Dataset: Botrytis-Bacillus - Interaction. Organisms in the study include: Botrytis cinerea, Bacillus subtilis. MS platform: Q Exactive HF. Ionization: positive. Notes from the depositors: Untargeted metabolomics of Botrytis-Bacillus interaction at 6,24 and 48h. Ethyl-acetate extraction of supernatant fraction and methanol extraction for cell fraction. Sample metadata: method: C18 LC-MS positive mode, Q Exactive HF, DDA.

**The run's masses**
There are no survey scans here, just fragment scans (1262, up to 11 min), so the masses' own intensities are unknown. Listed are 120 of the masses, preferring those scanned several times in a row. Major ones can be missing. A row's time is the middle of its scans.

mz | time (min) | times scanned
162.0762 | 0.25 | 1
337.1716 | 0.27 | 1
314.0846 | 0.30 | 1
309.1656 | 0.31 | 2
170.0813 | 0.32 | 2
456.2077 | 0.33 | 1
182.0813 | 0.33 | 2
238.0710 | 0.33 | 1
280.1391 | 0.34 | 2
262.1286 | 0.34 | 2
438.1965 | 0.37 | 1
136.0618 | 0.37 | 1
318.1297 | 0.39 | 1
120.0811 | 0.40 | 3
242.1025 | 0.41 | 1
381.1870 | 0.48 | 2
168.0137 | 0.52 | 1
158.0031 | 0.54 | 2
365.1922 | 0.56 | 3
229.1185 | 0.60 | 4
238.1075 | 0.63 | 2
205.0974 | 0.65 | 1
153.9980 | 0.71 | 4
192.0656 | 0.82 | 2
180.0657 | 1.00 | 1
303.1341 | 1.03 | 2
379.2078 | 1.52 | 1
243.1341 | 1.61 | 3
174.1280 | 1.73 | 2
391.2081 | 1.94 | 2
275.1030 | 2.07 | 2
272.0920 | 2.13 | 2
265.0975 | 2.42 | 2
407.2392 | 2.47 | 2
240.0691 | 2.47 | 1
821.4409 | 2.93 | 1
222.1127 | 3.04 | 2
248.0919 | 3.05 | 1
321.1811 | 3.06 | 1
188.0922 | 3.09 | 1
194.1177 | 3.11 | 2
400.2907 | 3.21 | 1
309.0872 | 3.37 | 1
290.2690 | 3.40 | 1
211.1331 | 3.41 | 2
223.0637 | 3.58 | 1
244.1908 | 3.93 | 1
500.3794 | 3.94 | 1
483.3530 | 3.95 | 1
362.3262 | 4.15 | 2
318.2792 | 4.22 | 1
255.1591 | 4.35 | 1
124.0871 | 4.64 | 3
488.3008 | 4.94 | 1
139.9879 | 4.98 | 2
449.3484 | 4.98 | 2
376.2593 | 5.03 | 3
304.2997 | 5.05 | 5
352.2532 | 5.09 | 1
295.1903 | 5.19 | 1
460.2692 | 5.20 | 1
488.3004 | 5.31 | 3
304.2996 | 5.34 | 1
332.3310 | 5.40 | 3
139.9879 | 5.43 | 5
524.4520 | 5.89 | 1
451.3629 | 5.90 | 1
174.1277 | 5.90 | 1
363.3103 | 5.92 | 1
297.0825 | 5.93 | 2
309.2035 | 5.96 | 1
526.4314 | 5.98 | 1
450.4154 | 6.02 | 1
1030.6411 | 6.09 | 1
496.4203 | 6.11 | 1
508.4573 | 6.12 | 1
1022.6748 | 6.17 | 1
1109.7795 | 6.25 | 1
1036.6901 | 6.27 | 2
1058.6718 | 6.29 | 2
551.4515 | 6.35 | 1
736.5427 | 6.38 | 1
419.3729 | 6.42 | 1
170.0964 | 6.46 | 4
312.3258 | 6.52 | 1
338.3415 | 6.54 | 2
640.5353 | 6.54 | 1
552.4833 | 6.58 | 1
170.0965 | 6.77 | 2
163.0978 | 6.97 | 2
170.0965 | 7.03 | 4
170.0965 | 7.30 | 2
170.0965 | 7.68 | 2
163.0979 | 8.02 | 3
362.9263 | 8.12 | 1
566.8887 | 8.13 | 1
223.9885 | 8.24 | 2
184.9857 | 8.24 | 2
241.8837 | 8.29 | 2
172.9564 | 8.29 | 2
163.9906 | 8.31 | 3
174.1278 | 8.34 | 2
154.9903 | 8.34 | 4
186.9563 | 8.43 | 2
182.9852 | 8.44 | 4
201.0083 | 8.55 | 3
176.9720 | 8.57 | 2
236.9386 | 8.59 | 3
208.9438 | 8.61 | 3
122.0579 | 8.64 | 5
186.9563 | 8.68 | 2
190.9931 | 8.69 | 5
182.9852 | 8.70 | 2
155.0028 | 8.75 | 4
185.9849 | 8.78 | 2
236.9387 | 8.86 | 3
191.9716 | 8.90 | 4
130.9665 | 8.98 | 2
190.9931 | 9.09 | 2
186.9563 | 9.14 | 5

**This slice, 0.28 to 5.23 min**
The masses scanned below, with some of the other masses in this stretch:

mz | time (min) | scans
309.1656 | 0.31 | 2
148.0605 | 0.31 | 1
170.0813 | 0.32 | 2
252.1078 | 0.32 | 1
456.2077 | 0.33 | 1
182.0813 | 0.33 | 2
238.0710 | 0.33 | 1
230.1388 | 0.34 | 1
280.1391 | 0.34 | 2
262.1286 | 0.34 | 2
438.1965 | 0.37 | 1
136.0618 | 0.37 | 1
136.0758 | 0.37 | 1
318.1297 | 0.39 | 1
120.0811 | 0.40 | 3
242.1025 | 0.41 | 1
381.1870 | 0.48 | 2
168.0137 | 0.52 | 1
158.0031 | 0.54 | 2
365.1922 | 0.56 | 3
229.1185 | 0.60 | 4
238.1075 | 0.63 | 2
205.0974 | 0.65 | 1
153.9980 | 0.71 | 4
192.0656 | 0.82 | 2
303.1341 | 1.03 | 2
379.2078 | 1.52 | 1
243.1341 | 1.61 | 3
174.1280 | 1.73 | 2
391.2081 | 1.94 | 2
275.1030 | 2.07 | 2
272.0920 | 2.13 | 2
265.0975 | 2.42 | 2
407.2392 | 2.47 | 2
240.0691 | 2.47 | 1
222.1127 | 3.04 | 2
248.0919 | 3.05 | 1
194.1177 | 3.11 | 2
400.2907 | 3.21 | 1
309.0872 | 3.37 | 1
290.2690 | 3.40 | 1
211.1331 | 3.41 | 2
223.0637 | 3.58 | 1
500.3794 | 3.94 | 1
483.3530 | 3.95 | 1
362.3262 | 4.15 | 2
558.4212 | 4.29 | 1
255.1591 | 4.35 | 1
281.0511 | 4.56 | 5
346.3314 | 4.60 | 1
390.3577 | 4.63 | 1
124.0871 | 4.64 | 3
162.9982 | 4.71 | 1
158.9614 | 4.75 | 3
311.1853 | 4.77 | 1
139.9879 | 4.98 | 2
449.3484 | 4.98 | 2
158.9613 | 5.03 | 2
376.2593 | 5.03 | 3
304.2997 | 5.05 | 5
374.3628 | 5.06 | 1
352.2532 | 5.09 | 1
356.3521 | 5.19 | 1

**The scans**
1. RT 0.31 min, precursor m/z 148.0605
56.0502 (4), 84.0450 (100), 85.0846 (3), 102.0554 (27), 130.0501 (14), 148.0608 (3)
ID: C5H9NO4, seen as [M+H]+. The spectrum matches glutamic acid, NC(CCC(=O)O)C(=O)O (MSI level 2).
Peaks:
m/z 56.0502 C3H6N+ (C2H4O4 lost)
m/z 84.0450 C4H6NO+ (CH2O2 + H2O lost)
m/z 102.0554 C4H8NO2+ (CH2O2 lost)
m/z 130.0501 C5H8NO3+ (H2O lost)
m/z 148.0608 precursor

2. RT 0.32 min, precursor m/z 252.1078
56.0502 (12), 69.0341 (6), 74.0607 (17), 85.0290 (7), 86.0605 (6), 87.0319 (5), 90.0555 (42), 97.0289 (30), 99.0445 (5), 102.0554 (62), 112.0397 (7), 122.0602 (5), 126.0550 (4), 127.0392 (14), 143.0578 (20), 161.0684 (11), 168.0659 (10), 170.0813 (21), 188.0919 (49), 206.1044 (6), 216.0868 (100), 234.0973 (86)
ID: Ion C9H18NO7+, likely [M+H]+ of C9H17NO7; structure open. Class: Carboxylic acids and derivatives.
Peaks:
m/z 56.0502 C3H6N+
m/z 69.0341 C4H5O+
m/z 74.0607 C3H8NO+
m/z 85.0290 C4H5O2+
m/z 86.0605 C4H8NO+
m/z 90.0555 C3H8NO2+
m/z 97.0289 C5H5O2+
m/z 99.0445 C5H7O2+
m/z 102.0554 C4H8NO2+
m/z 112.0397 C5H6NO2+
m/z 122.0602 C7H8NO+
m/z 126.0550 C6H8NO2+
m/z 127.0392 C6H7O3+
m/z 168.0659 C8H10NO3+
m/z 170.0813 C8H12NO3+
m/z 188.0919 C8H14NO4+ (CH2O2 + H2O lost)
m/z 216.0868 C9H14NO5+ (2 H2O lost)
m/z 234.0973 C9H16NO6+ (H2O lost)
Possible structures for C9H17NO7 [M+H]+ (probability):
N-(1-Deoxy-1-fructosyl)alanine, CC(NCC1(O)OC(CO)C(O)C1O)C(=O)O (0.17)
N-(1-deoxy-fructopyranos-1-yl)-alanine betaine, CC(NCC1(O)OCC(O)C(O)C1O)C(=O)O (0.11)
CC(NCC(=O)C(O)C(O)C(O)CO)C(=O)O (0.06)
CC(NC(C=O)C(O)C(O)C(O)CO)C(=O)O (0.04)
CC(NC1(CO)OCC(O)C(O)C1O)C(=O)O (0.04)
other (0.58)

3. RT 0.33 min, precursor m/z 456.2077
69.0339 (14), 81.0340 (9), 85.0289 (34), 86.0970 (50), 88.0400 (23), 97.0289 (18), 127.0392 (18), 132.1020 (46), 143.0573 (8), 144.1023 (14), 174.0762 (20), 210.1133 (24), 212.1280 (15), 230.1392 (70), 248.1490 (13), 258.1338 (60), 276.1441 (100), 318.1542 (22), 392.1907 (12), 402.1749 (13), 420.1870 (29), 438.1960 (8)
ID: Ion C18H34NO12+, likely [M+H]+ of C18H33NO12; structure open.
Peaks:
m/z 69.0339 C4H5O+
m/z 81.0340 C5H5O+
m/z 85.0289 C4H5O2+
m/z 86.0970 C5H12N+
m/z 88.0400 C3H6NO2+
m/z 97.0289 C5H5O2+
m/z 127.0392 C6H7O3+
m/z 132.1020 C6H14NO2+
m/z 144.1023 C7H14NO2+
m/z 174.0762 C7H12NO4+
m/z 210.1133 C11H16NO3+
m/z 212.1280 C11H18NO3+
m/z 230.1392 C11H20NO4+
m/z 248.1490 C11H22NO5+
m/z 258.1338 C12H20NO5+
m/z 276.1441 C12H22NO6+
m/z 420.1870 C18H30NO10+ (2 H2O lost)

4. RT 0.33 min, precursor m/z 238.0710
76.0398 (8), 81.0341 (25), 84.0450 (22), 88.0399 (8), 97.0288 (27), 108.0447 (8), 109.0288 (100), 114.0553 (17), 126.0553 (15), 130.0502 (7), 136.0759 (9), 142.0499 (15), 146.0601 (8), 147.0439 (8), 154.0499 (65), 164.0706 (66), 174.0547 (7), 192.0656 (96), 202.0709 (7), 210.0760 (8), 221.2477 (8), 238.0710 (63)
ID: Ion C11H12NO5+, likely [M+H]+ of C11H11NO5; structure open.
Peaks:
m/z 76.0398 C2H6NO2+
m/z 81.0341 C5H5O+
m/z 84.0450 C4H6NO+
m/z 88.0399 C3H6NO2+
m/z 97.0288 C5H5O2+
m/z 108.0447 C6H6NO+
m/z 109.0288 C6H5O2+
m/z 114.0553 C5H8NO2+
m/z 126.0553 C6H8NO2+
m/z 130.0502 C5H8NO3+
m/z 136.0759 C8H10NO+
m/z 142.0499 C6H8NO3+ (C5H4O2 lost)
m/z 146.0601 C9H8NO+ (C2H4O4 lost)
m/z 147.0439 C9H7O2+ (C2H5NO3 lost)
m/z 154.0499 C7H8NO3+ (C4H4O2 lost)
m/z 164.0706 C9H10NO2+ (C2H2O3 lost)
m/z 174.0547 C10H8NO2+ (CH2O2 + H2O lost)
m/z 192.0656 C10H10NO3+ (CH2O2 lost)
m/z 210.0760 C10H12NO4+ (CO lost)
m/z 238.0710 precursor
Possible structures for C11H11NO5 [M+H]+ (probability):
O=C(CN1C(=O)CCC1C(=O)O)c1ccco1 (0.38)
other (0.62)

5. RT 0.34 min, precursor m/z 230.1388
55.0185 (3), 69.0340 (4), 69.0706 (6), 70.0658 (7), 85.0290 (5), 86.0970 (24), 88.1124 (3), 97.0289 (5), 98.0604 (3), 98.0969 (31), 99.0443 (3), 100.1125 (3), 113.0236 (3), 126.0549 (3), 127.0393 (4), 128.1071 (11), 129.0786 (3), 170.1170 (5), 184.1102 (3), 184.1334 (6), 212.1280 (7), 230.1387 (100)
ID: Composition C11H20NO4+; not identified further.
Peaks:
m/z 55.0185 C3H3O+
m/z 69.0340 C4H5O+
m/z 69.0706 C5H9+
m/z 70.0658 C4H8N+
m/z 85.0290 C4H5O2+
m/z 86.0970 C5H12N+
m/z 88.1124 C5H14N+
m/z 97.0289 C5H5O2+
m/z 98.0604 C5H8NO+
m/z 98.0969 C6H12N+
m/z 99.0443 C5H7O2+
m/z 100.1125 C6H14N+
m/z 113.0236 C5H5O3+
m/z 126.0549 C6H8NO2+
m/z 127.0393 C6H7O3+
m/z 128.1071 C7H14NO+
m/z 184.1334 C10H18NO2+ (CH2O2 lost)
m/z 212.1280 C11H18NO3+ (H2O lost)
m/z 230.1387 precursor

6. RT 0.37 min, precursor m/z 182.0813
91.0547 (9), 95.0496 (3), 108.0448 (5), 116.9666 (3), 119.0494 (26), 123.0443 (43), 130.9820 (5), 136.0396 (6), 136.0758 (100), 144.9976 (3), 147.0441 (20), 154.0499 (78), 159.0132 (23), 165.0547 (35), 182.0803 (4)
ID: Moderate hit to Tyrosine, C(c1ccc(O)cc1)C(N)C(=O)O; C9H11NO3 as [M+H]+. The formula is firmer than the structure.
Peaks:
m/z 91.0547 C7H7+ (C2H5NO3 lost)
m/z 95.0496 C6H7O+ (C3H5NO2 lost)
m/z 119.0494 C8H7O+ (CH5NO2 lost)
m/z 123.0443 C7H7O2+ (C2H5NO lost)
m/z 136.0758 C8H10NO+ (CH2O2 lost)
m/z 147.0441 C9H7O2+ (H2O + NH3 lost)
m/z 165.0547 C9H9O3+ (NH3 lost)
m/z 182.0803 precursor

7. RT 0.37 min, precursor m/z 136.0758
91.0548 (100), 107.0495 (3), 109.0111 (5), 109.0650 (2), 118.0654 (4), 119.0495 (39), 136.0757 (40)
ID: Composition C8H10NO+; not identified further. Possibly formed in the source.
Peaks:
m/z 91.0548 C7H7+ (CH3NO lost)
m/z 118.0654 C8H8N+ (H2O lost)
m/z 119.0495 C8H7O+ (NH3 lost)
m/z 136.0757 precursor

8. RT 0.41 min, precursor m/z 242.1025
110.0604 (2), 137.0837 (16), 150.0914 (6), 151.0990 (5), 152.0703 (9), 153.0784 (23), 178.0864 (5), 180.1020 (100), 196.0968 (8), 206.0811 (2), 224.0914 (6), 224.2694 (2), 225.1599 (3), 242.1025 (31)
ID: Ion C11H16NO5+, likely [M+H]+ of C11H15NO5; structure open.
Peaks:
m/z 137.0837 C8H11NO+•
m/z 150.0914 C9H12NO+ (C2H4O4 lost)
m/z 152.0703 C8H10NO2+ (C3H6O3 lost)
m/z 153.0784 C8H11NO2+•
m/z 178.0864 C10H12NO2+ (CH2O2 + H2O lost)
m/z 180.1020 C10H14NO2+ (CH2O3 lost)
m/z 196.0968 C10H14NO3+ (CH2O2 lost)
m/z 224.0914 C11H14NO4+ (H2O lost)
m/z 242.1025 precursor
Possible structures for C11H15NO5 [M+H]+ (probability):
Cc1ncc(COC(=O)C(C)O)c(CO)c1O (0.10)
COc1ncc(C(O)C(O)CC(=O)O)cc1C (0.04)
Cc1ncc(CC(C)(O)C(=O)O)c(CO)c1O (in silico) (0.04)
other (0.82)

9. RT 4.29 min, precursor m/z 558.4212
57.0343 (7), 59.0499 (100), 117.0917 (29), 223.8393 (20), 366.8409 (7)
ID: Ion formula probably C27H60NO10+.
Peaks:
m/z 57.0343 C3H5O+
m/z 59.0499 C3H7O+
m/z 117.0917 C6H13O2+
Possible structures for C27H56O10 [M+NH4]+ (probability):
PPG (9), CC(O)COC(C)COC(C)COC(C)COC(C)COC(C)COC(C)COC(C)COC(C)CO (0.35)
other (0.65)

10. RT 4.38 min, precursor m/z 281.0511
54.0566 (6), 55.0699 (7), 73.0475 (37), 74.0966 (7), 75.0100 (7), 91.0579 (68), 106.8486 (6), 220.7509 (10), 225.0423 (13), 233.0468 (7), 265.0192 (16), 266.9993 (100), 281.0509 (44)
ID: Likely siloxane background ion.

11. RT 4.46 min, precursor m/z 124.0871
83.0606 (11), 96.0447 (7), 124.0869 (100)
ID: Composition C6H10N3+; not identified further. A better scan would help confirm this.
Peaks:
m/z 83.0606 C4H7N2+ (C2H3N lost)
m/z 124.0869 precursor

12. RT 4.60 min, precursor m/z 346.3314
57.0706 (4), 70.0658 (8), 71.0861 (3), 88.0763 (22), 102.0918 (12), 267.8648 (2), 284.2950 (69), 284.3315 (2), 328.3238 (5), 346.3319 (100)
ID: Tentatively 2-[2-(2-hydroxyethoxy)ethyl-tetradecylamino]ethanol, CCCCCCCCCCCCCCN(CCO)CCOCCO or a related isomer (C20H43NO3, [M+H]+).
Peaks:
m/z 57.0706 C4H9+
m/z 70.0658 C4H8N+
m/z 71.0861 C5H11+
m/z 88.0763 C4H10NO+
m/z 102.0918 C5H12NO+
m/z 284.2950 C18H38NO+ (C2H6O2 lost)
m/z 346.3319 precursor

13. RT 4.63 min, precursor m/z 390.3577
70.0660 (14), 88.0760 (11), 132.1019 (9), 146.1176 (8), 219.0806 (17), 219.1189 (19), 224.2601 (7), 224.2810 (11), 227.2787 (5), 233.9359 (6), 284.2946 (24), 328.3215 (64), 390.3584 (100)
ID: Tentatively CCCCCCCCCCCCCCN(CCOCCO)CCOCCO or a related isomer (C22H47NO4, [M+H]+).
Peaks:
m/z 70.0660 C4H8N+
m/z 88.0760 C4H10NO+
m/z 132.1019 C6H14NO2+
m/z 146.1176 C7H16NO2+
m/z 328.3215 C20H42NO2+ (C2H6O2 lost)
m/z 390.3584 precursor

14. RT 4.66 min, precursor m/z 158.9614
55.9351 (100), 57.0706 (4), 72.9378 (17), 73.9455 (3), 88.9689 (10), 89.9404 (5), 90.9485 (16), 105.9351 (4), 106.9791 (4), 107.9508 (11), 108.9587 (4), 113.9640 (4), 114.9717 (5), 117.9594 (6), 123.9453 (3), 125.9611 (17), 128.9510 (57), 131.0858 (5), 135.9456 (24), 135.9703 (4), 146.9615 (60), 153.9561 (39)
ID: Likely salt cluster ion.

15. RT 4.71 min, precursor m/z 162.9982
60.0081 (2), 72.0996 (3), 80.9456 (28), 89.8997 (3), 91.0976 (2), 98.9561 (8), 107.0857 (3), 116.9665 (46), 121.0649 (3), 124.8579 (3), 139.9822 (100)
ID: Likely inorganic or metal-containing ion.

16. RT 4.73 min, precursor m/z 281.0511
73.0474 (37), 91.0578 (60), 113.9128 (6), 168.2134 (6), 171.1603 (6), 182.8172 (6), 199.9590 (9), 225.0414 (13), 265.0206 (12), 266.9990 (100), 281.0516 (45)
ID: Likely siloxane background ion.

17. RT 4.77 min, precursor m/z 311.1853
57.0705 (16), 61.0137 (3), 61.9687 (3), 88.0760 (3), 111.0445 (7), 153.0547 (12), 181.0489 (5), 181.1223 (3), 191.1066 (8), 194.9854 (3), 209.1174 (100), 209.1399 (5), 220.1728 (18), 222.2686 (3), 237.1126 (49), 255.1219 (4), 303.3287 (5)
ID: Ion C17H27O5+, likely [M+H]+ of C17H26O5; structure open.
Peaks:
m/z 57.0705 C4H9+
m/z 111.0445 C6H7O2+
m/z 153.0547 C8H9O3+
m/z 191.1066 C12H15O2+
m/z 209.1174 C12H17O3+
m/z 209.1399 C9H21O5+
m/z 237.1126 C13H17O4+ (C4H10O lost)

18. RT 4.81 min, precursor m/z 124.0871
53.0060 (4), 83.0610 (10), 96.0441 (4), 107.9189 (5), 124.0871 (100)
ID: Composition C6H10N3+; not identified further.

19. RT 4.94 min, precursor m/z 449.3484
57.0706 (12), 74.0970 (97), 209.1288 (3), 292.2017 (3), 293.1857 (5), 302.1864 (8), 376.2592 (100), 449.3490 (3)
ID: Candidate ion formulas, none certain: C25H45N4O3+ 0.57. If right, neutral C25H44N4O3, [M+H]+. If C25H45N4O3+: assigned ions: 376.2592 C21H34N3O3+, 74.0970 C4H12N+, 57.0706 C4H9+.

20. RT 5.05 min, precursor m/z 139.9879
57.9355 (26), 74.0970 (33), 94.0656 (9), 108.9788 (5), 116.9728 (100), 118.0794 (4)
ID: Likely inorganic or metal-containing ion.

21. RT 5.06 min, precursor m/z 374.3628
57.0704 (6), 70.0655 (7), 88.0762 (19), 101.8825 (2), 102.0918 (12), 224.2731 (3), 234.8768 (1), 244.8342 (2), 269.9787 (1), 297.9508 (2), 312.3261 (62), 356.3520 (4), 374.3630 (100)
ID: Tentatively 2-[hexadecyl-[2-(2-hydroxyethoxy)ethyl]amino]ethanol, CCCCCCCCCCCCCCCCN(CCO)CCOCCO or a related isomer (C22H47NO3, [M+H]+).
Peaks:
m/z 57.0704 C4H9+
m/z 70.0655 C4H8N+
m/z 88.0762 C4H10NO+
m/z 102.0918 C5H12NO+
m/z 312.3261 C20H42NO+ (C2H6O2 lost)
m/z 374.3630 precursor

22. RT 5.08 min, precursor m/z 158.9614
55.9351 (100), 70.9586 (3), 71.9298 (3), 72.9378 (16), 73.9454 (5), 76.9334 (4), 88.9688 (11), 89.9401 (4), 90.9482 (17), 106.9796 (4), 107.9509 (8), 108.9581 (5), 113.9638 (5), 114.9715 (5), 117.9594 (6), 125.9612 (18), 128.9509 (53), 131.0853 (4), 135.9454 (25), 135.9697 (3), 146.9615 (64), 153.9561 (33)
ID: Likely salt cluster ion.

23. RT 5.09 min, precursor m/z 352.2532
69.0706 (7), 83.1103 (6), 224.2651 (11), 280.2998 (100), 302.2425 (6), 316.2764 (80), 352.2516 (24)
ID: Precursor loses HCl to 316.2764. Small ions: 69.0706 C5H9+.

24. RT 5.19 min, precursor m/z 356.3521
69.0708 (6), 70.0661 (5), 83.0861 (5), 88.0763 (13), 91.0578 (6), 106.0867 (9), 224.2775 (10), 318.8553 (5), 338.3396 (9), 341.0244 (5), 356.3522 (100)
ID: Composition C22H46NO2+; not identified further. A better scan would help confirm this.
Peaks:
m/z 69.0708 C5H9+
m/z 70.0661 C4H8N+
m/z 83.0861 C6H11+
m/z 88.0763 C4H10NO+
m/z 106.0867 C4H12NO2+
m/z 356.3522 precursor
Possible structures for C22H45NO2 [M+H]+ (probability):
n-oleyldiethanolamine, CCCCCCCCC=CCCCCCCCCN(CCO)CCO (0.24)
other (0.76)

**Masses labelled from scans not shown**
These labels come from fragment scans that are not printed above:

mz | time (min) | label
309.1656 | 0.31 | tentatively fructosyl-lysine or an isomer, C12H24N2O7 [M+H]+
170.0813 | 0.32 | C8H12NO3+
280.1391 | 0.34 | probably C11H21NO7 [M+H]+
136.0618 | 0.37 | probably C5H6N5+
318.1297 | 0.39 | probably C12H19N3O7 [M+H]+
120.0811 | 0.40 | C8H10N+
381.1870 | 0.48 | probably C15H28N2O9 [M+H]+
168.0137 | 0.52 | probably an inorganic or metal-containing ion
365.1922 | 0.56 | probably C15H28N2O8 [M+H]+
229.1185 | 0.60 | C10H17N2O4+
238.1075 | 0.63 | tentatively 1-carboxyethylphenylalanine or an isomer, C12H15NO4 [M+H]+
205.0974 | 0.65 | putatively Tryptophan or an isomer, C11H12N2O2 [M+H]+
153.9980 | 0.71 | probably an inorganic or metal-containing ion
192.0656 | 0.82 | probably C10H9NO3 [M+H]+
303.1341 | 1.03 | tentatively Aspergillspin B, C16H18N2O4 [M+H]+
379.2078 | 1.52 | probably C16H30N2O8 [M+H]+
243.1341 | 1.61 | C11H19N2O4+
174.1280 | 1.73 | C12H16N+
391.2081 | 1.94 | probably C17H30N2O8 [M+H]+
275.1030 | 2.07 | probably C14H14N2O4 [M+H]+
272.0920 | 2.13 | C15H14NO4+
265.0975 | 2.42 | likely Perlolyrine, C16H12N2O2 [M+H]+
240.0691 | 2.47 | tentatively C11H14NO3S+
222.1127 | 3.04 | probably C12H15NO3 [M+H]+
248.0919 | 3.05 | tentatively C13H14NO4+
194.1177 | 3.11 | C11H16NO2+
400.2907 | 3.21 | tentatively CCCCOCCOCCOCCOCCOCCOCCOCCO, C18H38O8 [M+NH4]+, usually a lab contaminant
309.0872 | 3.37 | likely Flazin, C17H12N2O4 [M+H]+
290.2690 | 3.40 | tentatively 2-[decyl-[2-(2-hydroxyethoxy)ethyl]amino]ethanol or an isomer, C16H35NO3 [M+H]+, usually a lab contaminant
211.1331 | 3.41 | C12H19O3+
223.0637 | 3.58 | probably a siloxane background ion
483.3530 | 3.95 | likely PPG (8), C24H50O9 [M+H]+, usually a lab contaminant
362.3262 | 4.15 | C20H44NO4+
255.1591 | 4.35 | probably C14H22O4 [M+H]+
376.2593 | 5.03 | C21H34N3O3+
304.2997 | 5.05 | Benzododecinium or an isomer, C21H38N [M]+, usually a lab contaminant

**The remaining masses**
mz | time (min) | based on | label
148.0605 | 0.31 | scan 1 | putatively glutamic acid, C5H9NO4 [M+H]+
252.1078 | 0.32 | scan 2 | probably C9H17NO7 [M+H]+
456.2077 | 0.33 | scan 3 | probably C18H33NO12 [M+H]+
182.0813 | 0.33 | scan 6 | tentatively Tyrosine or an isomer, C9H11NO3 [M+H]+
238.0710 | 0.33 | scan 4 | probably C11H11NO5 [M+H]+
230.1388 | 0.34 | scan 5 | C11H20NO4+
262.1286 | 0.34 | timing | probably [M+H-H2O]+ of the molecule that gives 280.1391 (C11H21NO7)
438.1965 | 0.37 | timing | probably [M+H-H2O]+ of the molecule that gives 456.2077 (C18H33NO12)
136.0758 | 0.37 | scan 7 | C8H10NO+
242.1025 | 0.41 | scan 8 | probably C11H15NO5 [M+H]+
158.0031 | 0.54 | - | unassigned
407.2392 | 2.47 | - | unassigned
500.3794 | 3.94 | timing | probably [M+NH4]+ of the molecule that gives 483.3530 (likely PPG (8)), usually a lab contaminant
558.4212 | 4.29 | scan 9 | tentatively C27H60NO10+
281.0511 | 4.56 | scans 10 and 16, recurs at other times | probably a siloxane background ion (perhaps background, or a peak's tail)
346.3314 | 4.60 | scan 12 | tentatively 2-[2-(2-hydroxyethoxy)ethyl-tetradecylamino]ethanol or an isomer, C20H43NO3 [M+H]+, usually a lab contaminant
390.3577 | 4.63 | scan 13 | tentatively CCCCCCCCCCCCCCN(CCOCCO)CCOCCO or an isomer, C22H47NO4 [M+H]+, usually a lab contaminant
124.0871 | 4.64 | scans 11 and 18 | probably C6H10N3+
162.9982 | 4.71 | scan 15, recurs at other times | probably an inorganic or metal-containing ion (perhaps background, or a peak's tail)
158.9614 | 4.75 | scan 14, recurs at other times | probably a salt cluster ion (perhaps background, or a peak's tail)
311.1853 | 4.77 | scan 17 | probably C17H26O5 [M+H]+
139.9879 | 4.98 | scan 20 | probably an inorganic or metal-containing ion
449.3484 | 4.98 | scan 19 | unassigned
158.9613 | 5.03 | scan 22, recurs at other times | probably a salt cluster ion (perhaps background, or a peak's tail)
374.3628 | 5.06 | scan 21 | tentatively 2-[hexadecyl-[2-(2-hydroxyethoxy)ethyl]amino]ethanol or an isomer, C22H47NO3 [M+H]+, usually a lab contaminant
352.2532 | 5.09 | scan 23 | unassigned
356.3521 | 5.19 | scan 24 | probably C22H46NO2+

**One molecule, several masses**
- At 0.33 min, 2 masses probably come from one molecule, C18H33NO12: 456.2077 [M+H]+ and 438.1965 [M+H-H2O]+.
- At 0.34 min, 2 masses probably come from one molecule, C11H21NO7: 280.1391 [M+H]+ and 262.1286 [M+H-H2O]+.
- At 3.95 min, 2 masses probably come from one molecule, likely PPG (8) (C24H50O9), usually a lab contaminant: 483.3530 [M+H]+ and 500.3794 [M+NH4]+.